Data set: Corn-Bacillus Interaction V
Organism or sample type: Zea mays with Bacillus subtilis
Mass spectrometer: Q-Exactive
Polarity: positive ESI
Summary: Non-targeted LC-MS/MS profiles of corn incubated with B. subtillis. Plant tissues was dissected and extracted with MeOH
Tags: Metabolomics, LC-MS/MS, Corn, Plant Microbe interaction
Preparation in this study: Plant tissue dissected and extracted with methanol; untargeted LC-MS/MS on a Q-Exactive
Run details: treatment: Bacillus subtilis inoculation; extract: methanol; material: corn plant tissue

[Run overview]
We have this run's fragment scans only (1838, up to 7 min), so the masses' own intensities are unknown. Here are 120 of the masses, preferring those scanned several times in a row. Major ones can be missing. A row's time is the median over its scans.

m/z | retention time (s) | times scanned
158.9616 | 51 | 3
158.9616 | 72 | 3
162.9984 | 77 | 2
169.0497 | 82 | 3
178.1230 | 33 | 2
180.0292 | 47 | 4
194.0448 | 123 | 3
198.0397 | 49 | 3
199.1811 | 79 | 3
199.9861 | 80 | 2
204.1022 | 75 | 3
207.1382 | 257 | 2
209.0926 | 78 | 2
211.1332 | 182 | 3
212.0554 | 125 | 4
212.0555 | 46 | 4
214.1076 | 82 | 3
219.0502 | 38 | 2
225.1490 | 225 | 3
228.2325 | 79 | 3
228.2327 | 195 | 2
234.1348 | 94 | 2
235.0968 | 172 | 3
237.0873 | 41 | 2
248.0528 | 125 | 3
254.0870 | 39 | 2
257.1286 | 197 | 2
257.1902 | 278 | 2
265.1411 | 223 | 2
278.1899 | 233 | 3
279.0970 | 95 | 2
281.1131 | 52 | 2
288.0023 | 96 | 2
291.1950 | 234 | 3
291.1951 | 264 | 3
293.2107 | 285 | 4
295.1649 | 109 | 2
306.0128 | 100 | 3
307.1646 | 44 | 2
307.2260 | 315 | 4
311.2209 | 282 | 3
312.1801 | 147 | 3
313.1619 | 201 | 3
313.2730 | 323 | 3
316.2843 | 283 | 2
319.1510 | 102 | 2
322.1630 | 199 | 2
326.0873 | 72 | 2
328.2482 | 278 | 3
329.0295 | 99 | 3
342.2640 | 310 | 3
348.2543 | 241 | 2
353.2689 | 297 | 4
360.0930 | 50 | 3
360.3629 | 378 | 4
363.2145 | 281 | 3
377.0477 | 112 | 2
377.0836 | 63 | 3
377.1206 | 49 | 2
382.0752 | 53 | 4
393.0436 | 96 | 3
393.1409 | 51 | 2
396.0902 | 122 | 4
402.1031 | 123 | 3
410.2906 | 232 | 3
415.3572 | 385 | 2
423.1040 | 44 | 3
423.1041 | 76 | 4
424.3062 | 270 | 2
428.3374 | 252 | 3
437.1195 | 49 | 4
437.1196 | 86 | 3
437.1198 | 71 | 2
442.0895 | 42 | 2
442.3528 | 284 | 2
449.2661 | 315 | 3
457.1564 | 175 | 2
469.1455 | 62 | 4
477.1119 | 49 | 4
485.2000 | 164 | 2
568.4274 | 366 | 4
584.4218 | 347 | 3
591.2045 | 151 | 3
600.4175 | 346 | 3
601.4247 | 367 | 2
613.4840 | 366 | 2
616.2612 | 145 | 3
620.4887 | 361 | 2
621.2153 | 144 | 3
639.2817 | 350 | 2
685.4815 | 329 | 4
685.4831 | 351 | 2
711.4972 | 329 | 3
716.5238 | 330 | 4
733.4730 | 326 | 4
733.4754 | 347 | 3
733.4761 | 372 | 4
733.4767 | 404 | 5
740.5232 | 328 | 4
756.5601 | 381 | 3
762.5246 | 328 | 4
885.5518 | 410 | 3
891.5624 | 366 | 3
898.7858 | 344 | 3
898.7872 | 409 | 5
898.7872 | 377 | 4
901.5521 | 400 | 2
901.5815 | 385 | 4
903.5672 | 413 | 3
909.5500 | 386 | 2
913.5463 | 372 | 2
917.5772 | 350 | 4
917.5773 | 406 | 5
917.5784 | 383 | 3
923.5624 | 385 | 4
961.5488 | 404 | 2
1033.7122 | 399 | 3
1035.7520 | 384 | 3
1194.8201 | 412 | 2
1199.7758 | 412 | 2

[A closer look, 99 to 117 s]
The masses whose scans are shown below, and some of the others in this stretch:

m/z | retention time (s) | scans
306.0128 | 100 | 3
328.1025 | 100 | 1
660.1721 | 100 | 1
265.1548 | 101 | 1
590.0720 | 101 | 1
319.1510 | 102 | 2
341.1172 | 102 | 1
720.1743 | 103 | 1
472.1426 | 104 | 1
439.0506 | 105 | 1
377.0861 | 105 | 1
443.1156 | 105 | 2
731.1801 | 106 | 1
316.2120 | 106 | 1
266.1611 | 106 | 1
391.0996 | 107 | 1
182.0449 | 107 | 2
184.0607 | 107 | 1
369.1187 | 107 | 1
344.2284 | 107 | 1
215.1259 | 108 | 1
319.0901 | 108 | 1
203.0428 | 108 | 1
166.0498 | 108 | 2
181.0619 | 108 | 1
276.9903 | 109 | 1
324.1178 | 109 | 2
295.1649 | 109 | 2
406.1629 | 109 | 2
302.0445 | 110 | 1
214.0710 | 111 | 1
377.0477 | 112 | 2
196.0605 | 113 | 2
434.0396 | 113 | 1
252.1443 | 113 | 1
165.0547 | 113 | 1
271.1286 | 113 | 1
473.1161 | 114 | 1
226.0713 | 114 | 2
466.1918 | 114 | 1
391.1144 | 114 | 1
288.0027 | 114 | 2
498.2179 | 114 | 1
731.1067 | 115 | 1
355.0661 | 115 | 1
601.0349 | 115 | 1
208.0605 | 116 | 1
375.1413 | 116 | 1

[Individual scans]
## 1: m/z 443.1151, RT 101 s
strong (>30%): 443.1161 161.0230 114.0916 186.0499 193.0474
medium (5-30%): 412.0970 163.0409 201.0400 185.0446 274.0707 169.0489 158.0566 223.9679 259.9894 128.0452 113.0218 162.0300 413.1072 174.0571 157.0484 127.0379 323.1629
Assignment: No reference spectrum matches. Formula: undetermined. Low-mass fragments fit 114.0916 C6H12NO+.

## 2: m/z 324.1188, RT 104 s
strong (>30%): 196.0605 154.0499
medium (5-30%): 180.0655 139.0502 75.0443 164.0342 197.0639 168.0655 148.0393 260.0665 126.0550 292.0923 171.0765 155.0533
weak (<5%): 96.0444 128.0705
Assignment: Tentative composition C14H18N3O6+. Estimated probability 0.81.
Annotated peaks: 75.0443 C3H7O2+; 96.0444 C5H6NO+; 126.0550 C6H8NO2+; 128.0705 C6H10NO2+; 139.0502 C6H7N2O2+; 148.0393 C8H6NO2+; 154.0499 C7H8NO3+; 164.0342 C8H6NO3+; 168.0655 C8H10NO3+; 171.0765 C7H11N2O3+; 180.0655 C9H10NO3+; 196.0605 C9H10NO4+; 260.0665 C12H10N3O4+; 292.0923 C13H14N3O5+

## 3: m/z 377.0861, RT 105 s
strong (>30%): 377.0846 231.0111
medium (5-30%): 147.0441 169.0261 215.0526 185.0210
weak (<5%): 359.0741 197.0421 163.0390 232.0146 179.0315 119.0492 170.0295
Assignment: [M+Na]+ of C16H18O9; best candidate, uncertain: Chlorogenic Acid, O=C(C=Cc1ccc(O)c(O)c1)OC1CC(O)(C(=O)O)CC(O)C1O. Estimated probability 0.61. Likely class: Organooxygen compounds.
Annotated peaks: 119.0492 C8H7O+; 147.0441 C9H7O2+; 163.0390 C9H7O3+; 169.0261 C9H6NaO2+; 179.0315 C7H8NaO4+; 185.0210 C9H6NaO3+; 197.0421 C7H10NaO5+; 215.0526 C7H12NaO6+; 231.0111 C6H8NaO8+; 359.0741 C16H16NaO8+; 377.0846 C16H18NaO9+ (precursor)
Candidates for C16H18O9 [M+Na]+, with the chance of each: Chlorogenic Acid, O=C(C=Cc1ccc(O)c(O)c1)OC1CC(O)(C(=O)O)CC(O)C1O (0.61); Cryptochlorogenic acid, O=C(C=Cc1ccc(O)c(O)c1)OC1C(O)CC(O)(C(=O)O)CC1O (0.09); 1-Caffeoylquinic acid, O=C(C=Cc1ccc(O)c(O)c1)OC1(C(=O)O)CC(O)C(O)C(O)C1 (0.03); other (0.27)

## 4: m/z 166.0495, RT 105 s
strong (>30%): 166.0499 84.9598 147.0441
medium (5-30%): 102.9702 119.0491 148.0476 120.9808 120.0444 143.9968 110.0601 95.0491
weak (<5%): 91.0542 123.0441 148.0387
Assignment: Tentative composition C8H8NO3+. May be an in-source fragment. Some main peaks are unassigned, so the spectrum may be mixed.

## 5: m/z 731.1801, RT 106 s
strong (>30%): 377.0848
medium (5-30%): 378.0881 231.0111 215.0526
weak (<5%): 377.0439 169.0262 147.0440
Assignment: Elutes with scan 3, and the two masses fit one molecule, C16H18O9, as [M+Na]+ there and [2M+Na]+ here. The ion is then C32H36NaO18+.
Annotated peaks: 147.0440 C9H7O2+; 169.0262 C9H6NaO2+; 215.0526 C7H12NaO6+; 231.0111 C6H8NaO8+; 377.0848 C16H18NaO9+

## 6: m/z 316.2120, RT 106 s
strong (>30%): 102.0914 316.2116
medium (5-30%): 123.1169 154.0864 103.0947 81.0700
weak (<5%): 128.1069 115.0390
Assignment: C16H30NO5+; most likely C16H29NO5 as [M+H]+. No structure assigned. Estimated probability 0.90.
Annotated peaks: 81.0700 C6H9+; 102.0914 C5H12NO+; 115.0390 C5H7O3+; 123.1169 C9H15+; 128.1069 C7H14NO+; 154.0864 C8H12NO2+; 316.2116 C16H30NO5+ (precursor)
Candidates for C16H29NO5 [M+H]+, with the chance of each: COC(=O)CCC(=O)OCCN1C(C)(C)CC(O)CC1(C)C (0.11); CC1(C)CC(OC(=O)CCCC(=O)O)CC(C)(C)N1CCO (in silico) (0.03); COC(=O)CCC(=O)OC1CC(C)(C)N(CCO)C(C)(C)C1 (in silico) (0.03); other (0.83)

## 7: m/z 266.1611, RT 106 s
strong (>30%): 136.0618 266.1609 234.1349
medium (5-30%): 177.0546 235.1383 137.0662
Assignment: Tentative composition C12H20N5O2+. Estimated probability 0.51.
Annotated peaks: 136.0618 C5H6N5+; 234.1349 C11H16N5O+; 266.1609 C12H20N5O2+ (precursor)

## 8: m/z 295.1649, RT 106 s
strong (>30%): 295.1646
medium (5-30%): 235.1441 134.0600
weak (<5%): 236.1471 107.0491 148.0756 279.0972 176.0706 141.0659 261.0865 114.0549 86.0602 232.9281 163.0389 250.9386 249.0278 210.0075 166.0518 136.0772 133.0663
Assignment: [M+H]+ of C15H22N2O4; a weak lead is H-Tyr-Leu-OH, CC(C)CC(NC(=O)C(N)Cc1ccc(O)cc1)C(=O)O or something close to it. This scan alone may not settle the call. Estimated probability 0.64.
Annotated peaks: 86.0602 C4H8NO+; 107.0491 C7H7O+; 114.0549 C5H8NO2+; 134.0600 C8H8NO+; 141.0659 C6H9N2O2+; 148.0756 C9H10NO+; 163.0389 C9H7O3+; 176.0706 C10H10NO2+; 235.1441 C13H19N2O2+; 295.1646 C15H23N2O4+ (precursor)
Candidates for C15H22N2O4 [M+H]+, with the chance of each: H-Tyr-Leu-OH, CC(C)CC(NC(=O)C(N)Cc1ccc(O)cc1)C(=O)O (0.06); H-Tyr-Ile-OH, CCC(C)C(NC(=O)C(N)Cc1ccc(O)cc1)C(=O)O (0.05); CCCCC(NC(=O)C(N)Cc1ccc(O)cc1)C(=O)O (0.03); other (0.86)

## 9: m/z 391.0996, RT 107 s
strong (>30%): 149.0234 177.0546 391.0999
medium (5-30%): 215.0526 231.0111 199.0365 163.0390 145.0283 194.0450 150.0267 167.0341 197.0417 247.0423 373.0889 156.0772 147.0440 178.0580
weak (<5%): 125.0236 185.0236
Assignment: [M+Na]+ of C17H20O9: 3-O-Feruloylquinic acid, COc1cc(C=CC(=O)OC2CC(O)(C(=O)O)CC(O)C2O)ccc1O, or an isomer much like it. Estimated probability 0.99.
Annotated peaks: 125.0236 C6H5O3+; 145.0283 C9H5O2+; 147.0440 C9H7O2+; 149.0234 C8H5O3+; 163.0390 C9H7O3+; 167.0341 C8H7O4+; 177.0546 C10H9O3+; 197.0417 C7H10NaO5+; 199.0365 C10H8NaO3+; 215.0526 C7H12NaO6+; 231.0111 C6H8NaO8+; 247.0423 C7H12NaO8+; 373.0889 C17H18NaO8+; 391.0999 C17H20NaO9+ (precursor)
Candidates for C17H20O9 [M+Na]+, with the chance of each: 3-O-Feruloylquinic acid, COc1cc(C=CC(=O)OC2CC(O)(C(=O)O)CC(O)C2O)ccc1O (0.36); 4-Feruloylquinic acid, COc1cc(C=CC(=O)OC2C(O)CC(O)(C(=O)O)CC2O)ccc1O (0.09); COc1ccc(C=CC(=O)OC2C(O)CC(O)(C(=O)O)CC2O)cc1O (0.04); COc1ccc(C=CC(=O)OC2CC(O)(C(=O)O)CC(O)C2O)cc1O (0.03); other (0.48)

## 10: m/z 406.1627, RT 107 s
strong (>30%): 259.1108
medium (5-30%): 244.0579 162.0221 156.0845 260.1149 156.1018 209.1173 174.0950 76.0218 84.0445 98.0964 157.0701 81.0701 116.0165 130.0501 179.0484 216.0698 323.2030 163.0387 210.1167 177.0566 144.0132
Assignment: C16H28N3O7S+; most likely C16H27N3O7S as [M+H]+. No structure assigned. Estimated probability 0.90. Likely class: Carboxylic acids and derivatives.
Annotated peaks: 76.0218 C2H6NS+; 81.0701 C6H9+; 84.0445 C4H6NO+; 98.0964 C6H12N+; 116.0165 C4H6NOS+; 130.0501 C5H8NO3+; 156.0845 C8H14NS+; 156.1018 C8H14NO2+; 162.0221 C5H8NO3S+; 163.0387 C9H7O3+; 174.0950 C8H16NOS+; 209.1173 C12H17O3+; 210.1167 C8H20NO3S+; 216.0698 C9H14NO3S+; 244.0579 C10H12O7+•; 259.1108 C11H19N2O3S+
Candidates for C16H27N3O7S [M+H]+, with the chance of each: CCCC(CC=O)SCC(NC(=O)CCC(N)C(=O)O)C(=O)NCC(=O)O (0.37); other (0.63)

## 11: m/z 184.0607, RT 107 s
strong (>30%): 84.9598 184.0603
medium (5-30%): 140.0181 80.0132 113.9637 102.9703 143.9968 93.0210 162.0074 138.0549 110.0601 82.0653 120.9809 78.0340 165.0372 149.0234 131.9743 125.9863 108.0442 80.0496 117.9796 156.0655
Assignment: C8H10NO4+; most likely C8H9NO4 as [M+H]+. No structure assigned. Some main peaks are unassigned, so the spectrum may be mixed.

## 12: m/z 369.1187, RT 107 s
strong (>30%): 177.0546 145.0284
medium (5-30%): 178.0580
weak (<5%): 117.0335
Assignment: Comes out with scan 9, and the two masses fit one molecule, C17H20O9, as [M+Na]+ there and [M+H]+ here. Without that clue: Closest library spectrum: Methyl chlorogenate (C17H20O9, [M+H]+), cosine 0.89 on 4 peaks; too weak to name it. Candidate ion formulas, none certain: C18H17N4O5+, score 0.16.

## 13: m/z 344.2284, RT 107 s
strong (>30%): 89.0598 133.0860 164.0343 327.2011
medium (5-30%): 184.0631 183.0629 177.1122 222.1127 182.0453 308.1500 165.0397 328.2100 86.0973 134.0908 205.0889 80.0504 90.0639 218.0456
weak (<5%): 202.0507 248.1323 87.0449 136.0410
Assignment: Likely heptaethylene glycol, OCCOCCOCCOCCOCCOCCOCCO (C14H30O8, [M+NH4]+). Estimated probability 0.82. Likely class: Organooxygen compounds.
Annotated peaks: 87.0449 C4H7O2+; 89.0598 C4H9O2+; 133.0860 C6H13O3+; 177.1122 C8H17O4+; 327.2011 C14H31O8+
Candidates for C14H30O8 [M+NH4]+, with the chance of each: heptaethylene glycol, OCCOCCOCCOCCOCCOCCOCCO (0.82); other (0.18)

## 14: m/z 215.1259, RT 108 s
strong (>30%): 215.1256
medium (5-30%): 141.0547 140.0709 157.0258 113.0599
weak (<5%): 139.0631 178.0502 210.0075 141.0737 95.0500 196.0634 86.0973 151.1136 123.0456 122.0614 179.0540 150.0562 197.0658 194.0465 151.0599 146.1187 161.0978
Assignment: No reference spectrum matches. Formula: undetermined. Low-mass fragments fit 141.0547 C7H9O3+, 140.0709 C7H10NO2+, 86.0973 C5H12N+.

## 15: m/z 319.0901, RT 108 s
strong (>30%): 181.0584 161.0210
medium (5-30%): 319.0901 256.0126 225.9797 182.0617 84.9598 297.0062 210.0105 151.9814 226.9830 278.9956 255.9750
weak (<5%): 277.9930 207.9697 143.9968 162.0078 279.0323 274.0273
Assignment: C13H16N2NaO6+; most likely C13H16N2O6 as [M+Na]+. No structure assigned. Estimated probability 0.90.
Annotated peaks: 161.0210 C7H6NaO3+; 181.0584 C6H10N2NaO3+; 319.0901 C13H16N2NaO6+ (precursor)

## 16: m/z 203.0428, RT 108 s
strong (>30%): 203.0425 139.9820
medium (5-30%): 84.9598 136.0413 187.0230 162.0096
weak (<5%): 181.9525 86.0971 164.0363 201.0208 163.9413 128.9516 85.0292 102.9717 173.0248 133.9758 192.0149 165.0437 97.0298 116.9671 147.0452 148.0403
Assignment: Reads as inorganic or metal-containing ion. This scan alone may not settle the call. Estimated probability 0.78.

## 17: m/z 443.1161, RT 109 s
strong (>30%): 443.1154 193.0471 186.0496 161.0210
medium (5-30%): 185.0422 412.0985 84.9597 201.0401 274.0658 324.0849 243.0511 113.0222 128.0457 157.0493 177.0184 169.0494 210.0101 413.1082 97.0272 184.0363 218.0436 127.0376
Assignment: C17H24NaO12+; most likely C17H24O12 as [M+Na]+. No structure assigned. Estimated probability 0.80.
Annotated peaks: 157.0493 C7H9O4+; 161.0210 C7H6NaO3+; 169.0494 C8H9O4+; 177.0184 C9H5O4+; 184.0363 C8H8O5+•; 185.0422 C6H10NaO5+; 193.0471 C8H10NaO4+; 201.0401 C8H9O6+; 243.0511 C10H11O7+; 324.0849 C15H16O8+•; 412.0985 C16H21NaO11+•; 443.1154 C17H24NaO12+ (precursor)

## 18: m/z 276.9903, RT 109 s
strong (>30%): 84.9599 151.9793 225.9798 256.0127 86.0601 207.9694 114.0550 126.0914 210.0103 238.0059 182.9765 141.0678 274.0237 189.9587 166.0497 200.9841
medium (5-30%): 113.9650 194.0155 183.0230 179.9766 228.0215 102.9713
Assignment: Probably not a sample metabolite as such: calcium adduct ion, CaC7H10N2O5Cl+. Estimated probability 0.61.

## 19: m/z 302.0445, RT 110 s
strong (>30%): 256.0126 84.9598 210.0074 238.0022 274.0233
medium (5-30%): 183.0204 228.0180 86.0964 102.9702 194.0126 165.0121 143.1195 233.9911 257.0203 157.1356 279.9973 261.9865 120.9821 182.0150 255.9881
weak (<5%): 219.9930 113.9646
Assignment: Probably not a sample metabolite as such: calcium adduct ion, CaC12H15O5Na+. Estimated probability 0.56.

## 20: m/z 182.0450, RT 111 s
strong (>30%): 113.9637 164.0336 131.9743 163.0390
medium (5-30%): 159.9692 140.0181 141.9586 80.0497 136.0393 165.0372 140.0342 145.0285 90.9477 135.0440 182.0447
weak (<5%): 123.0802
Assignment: C8H8NO4+; most likely C8H7NO4 as [M+H]+. No structure assigned. Some main peaks are unassigned, so the spectrum may be mixed.

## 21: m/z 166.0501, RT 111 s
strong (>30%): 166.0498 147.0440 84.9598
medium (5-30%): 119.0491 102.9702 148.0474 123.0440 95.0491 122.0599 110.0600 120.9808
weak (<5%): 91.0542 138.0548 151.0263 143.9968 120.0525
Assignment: Composition C8H8NO3+; not identified further. May be an in-source fragment. Some main peaks are unassigned, so the spectrum may be mixed.

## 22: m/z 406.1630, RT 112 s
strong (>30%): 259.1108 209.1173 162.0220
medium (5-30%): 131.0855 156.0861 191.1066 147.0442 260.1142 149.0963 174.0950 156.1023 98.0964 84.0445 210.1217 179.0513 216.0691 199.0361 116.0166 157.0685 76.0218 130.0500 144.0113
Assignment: C16H28N3O7S+; most likely C16H27N3O7S as [M+H]+. No structure assigned. This scan alone may not settle the call. Estimated probability 0.81.
Annotated peaks: 76.0218 C2H6NS+; 84.0445 C4H6NO+; 98.0964 C6H12N+; 116.0166 C4H6NOS+; 130.0500 C5H8NO3+; 131.0855 C10H11+; 144.0113 C5H6NO2S+; 147.0442 C9H7O2+; 149.0963 C10H13O+; 156.1023 C8H14NO2+; 157.0685 C8H13OS+; 162.0220 C5H8NO3S+; 174.0950 C8H16NOS+; 191.1066 C12H15O2+; 209.1173 C12H17O3+; 216.0691 C9H14NO3S+; 259.1108 C11H19N2O3S+
Candidates for C16H27N3O7S [M+H]+, with the chance of each: CCCC(CC=O)SCC(NC(=O)CCC(N)C(=O)O)C(=O)NCC(=O)O (0.30); other (0.70)

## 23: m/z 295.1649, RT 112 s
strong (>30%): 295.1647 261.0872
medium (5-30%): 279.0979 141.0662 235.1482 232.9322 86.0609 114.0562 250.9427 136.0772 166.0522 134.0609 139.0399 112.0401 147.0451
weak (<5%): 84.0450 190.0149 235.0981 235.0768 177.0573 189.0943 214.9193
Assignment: Composition C15H23N2O4+; not identified further. This scan alone may not settle the call.

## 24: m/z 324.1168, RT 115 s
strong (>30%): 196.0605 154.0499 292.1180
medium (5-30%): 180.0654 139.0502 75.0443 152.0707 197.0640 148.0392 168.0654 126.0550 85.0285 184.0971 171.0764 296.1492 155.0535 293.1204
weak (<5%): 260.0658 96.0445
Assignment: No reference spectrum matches. Formula: undetermined. Low-mass fragments fit 171.0764 C7H11N2O3+, 154.0499 C7H8NO3+, 152.0707 C8H10NO2+, 139.0502 C6H7N2O2+, 126.0550 C6H8NO2+, 85.0285 C4H5O2+, 75.0443 C3H7O2+.

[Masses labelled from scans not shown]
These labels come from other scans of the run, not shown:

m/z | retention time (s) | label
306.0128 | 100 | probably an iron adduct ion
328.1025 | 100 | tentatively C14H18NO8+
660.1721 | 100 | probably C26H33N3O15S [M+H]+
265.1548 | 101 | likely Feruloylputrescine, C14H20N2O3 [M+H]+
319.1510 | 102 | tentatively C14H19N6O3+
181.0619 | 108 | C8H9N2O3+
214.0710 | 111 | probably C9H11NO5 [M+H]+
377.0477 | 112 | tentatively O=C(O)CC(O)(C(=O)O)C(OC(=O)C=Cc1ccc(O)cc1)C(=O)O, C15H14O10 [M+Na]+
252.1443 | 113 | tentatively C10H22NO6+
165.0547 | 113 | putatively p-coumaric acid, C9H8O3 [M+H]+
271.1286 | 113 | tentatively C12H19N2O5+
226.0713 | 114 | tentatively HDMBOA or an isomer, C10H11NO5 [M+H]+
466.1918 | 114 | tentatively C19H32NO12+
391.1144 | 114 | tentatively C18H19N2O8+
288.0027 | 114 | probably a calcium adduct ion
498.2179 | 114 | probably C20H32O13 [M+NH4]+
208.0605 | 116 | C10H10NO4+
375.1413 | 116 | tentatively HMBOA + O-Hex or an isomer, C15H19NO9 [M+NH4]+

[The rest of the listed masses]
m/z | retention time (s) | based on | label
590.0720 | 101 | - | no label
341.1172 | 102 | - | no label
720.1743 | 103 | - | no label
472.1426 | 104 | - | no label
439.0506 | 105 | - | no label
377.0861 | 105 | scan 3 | tentatively Chlorogenic Acid, C16H18O9 [M+Na]+
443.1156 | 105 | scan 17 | probably C17H24O12 [M+Na]+
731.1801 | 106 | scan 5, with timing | probably [2M+Na]+ of the molecule that gives 377.0861 (tentatively Chlorogenic Acid)
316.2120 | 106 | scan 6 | probably C16H29NO5 [M+H]+
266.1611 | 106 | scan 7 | tentatively C12H20N5O2+
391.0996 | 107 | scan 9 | 3-O-Feruloylquinic acid or an isomer, C17H20O9 [M+Na]+
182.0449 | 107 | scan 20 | probably C8H7NO4 [M+H]+ (the spectrum may be mixed)
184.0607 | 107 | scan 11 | probably C8H9NO4 [M+H]+ (the spectrum may be mixed)
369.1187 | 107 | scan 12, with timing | probably [M+H]+ of the molecule that gives 391.0996 (3-O-Feruloylquinic acid or an isomer)
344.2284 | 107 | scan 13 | likely heptaethylene glycol, C14H30O8 [M+NH4]+, usually a lab contaminant
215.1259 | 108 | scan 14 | no label
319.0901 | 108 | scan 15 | probably C13H16N2O6 [M+Na]+
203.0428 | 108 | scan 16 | probably an inorganic or metal-containing ion
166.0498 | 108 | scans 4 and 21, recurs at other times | tentatively C8H8NO3+ (the spectrum may be mixed) (perhaps background, or a peak's tail)
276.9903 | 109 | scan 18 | probably a calcium adduct ion
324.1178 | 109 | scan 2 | tentatively C14H18N3O6+
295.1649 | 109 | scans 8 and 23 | tentatively H-Tyr-Leu-OH or an isomer, C15H22N2O4 [M+H]+
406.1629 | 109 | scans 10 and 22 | probably C16H27N3O7S [M+H]+
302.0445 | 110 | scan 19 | probably a calcium adduct ion
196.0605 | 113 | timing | probably [M+H-H2O]+ of the molecule that gives 214.0710 (C9H11NO5)
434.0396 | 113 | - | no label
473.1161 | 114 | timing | probably [2M+Na]+ of the molecule that gives 226.0713 (tentatively HDMBOA or an isomer)
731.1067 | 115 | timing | probably [2M+Na]+ of the molecule that gives 377.0477 (C15H14O10)
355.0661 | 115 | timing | probably [M+H]+ of the molecule that gives 377.0477 (C15H14O10)
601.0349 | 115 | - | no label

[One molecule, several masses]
- At 105 s, 2 masses probably come from one molecule, tentatively Chlorogenic Acid (C16H18O9): 377.0861 [M+Na]+ and 731.1801 [2M+Na]+.
- At 107 s, 2 masses probably come from one molecule, 3-O-Feruloylquinic acid or an isomer (C17H20O9): 391.0996 [M+Na]+ and 369.1187 [M+H]+.
- At 111 s, 2 masses probably come from one molecule, C9H11NO5: 214.0710 [M+H]+ and 196.0605 [M+H-H2O]+.
- At 112 s, 3 masses probably come from one molecule, tentatively O=C(O)CC(O)(C(=O)O)C(OC(=O)C=Cc1ccc(O)cc1)C(=O)O (C15H14O10): 377.0477 [M+Na]+, 355.0661 [M+H]+ and 731.1067 [2M+Na]+.
- At 114 s, 2 masses probably come from one molecule, tentatively HDMBOA or an isomer (C10H11NO5): 226.0713 [M+H]+ and 473.1161 [2M+Na]+.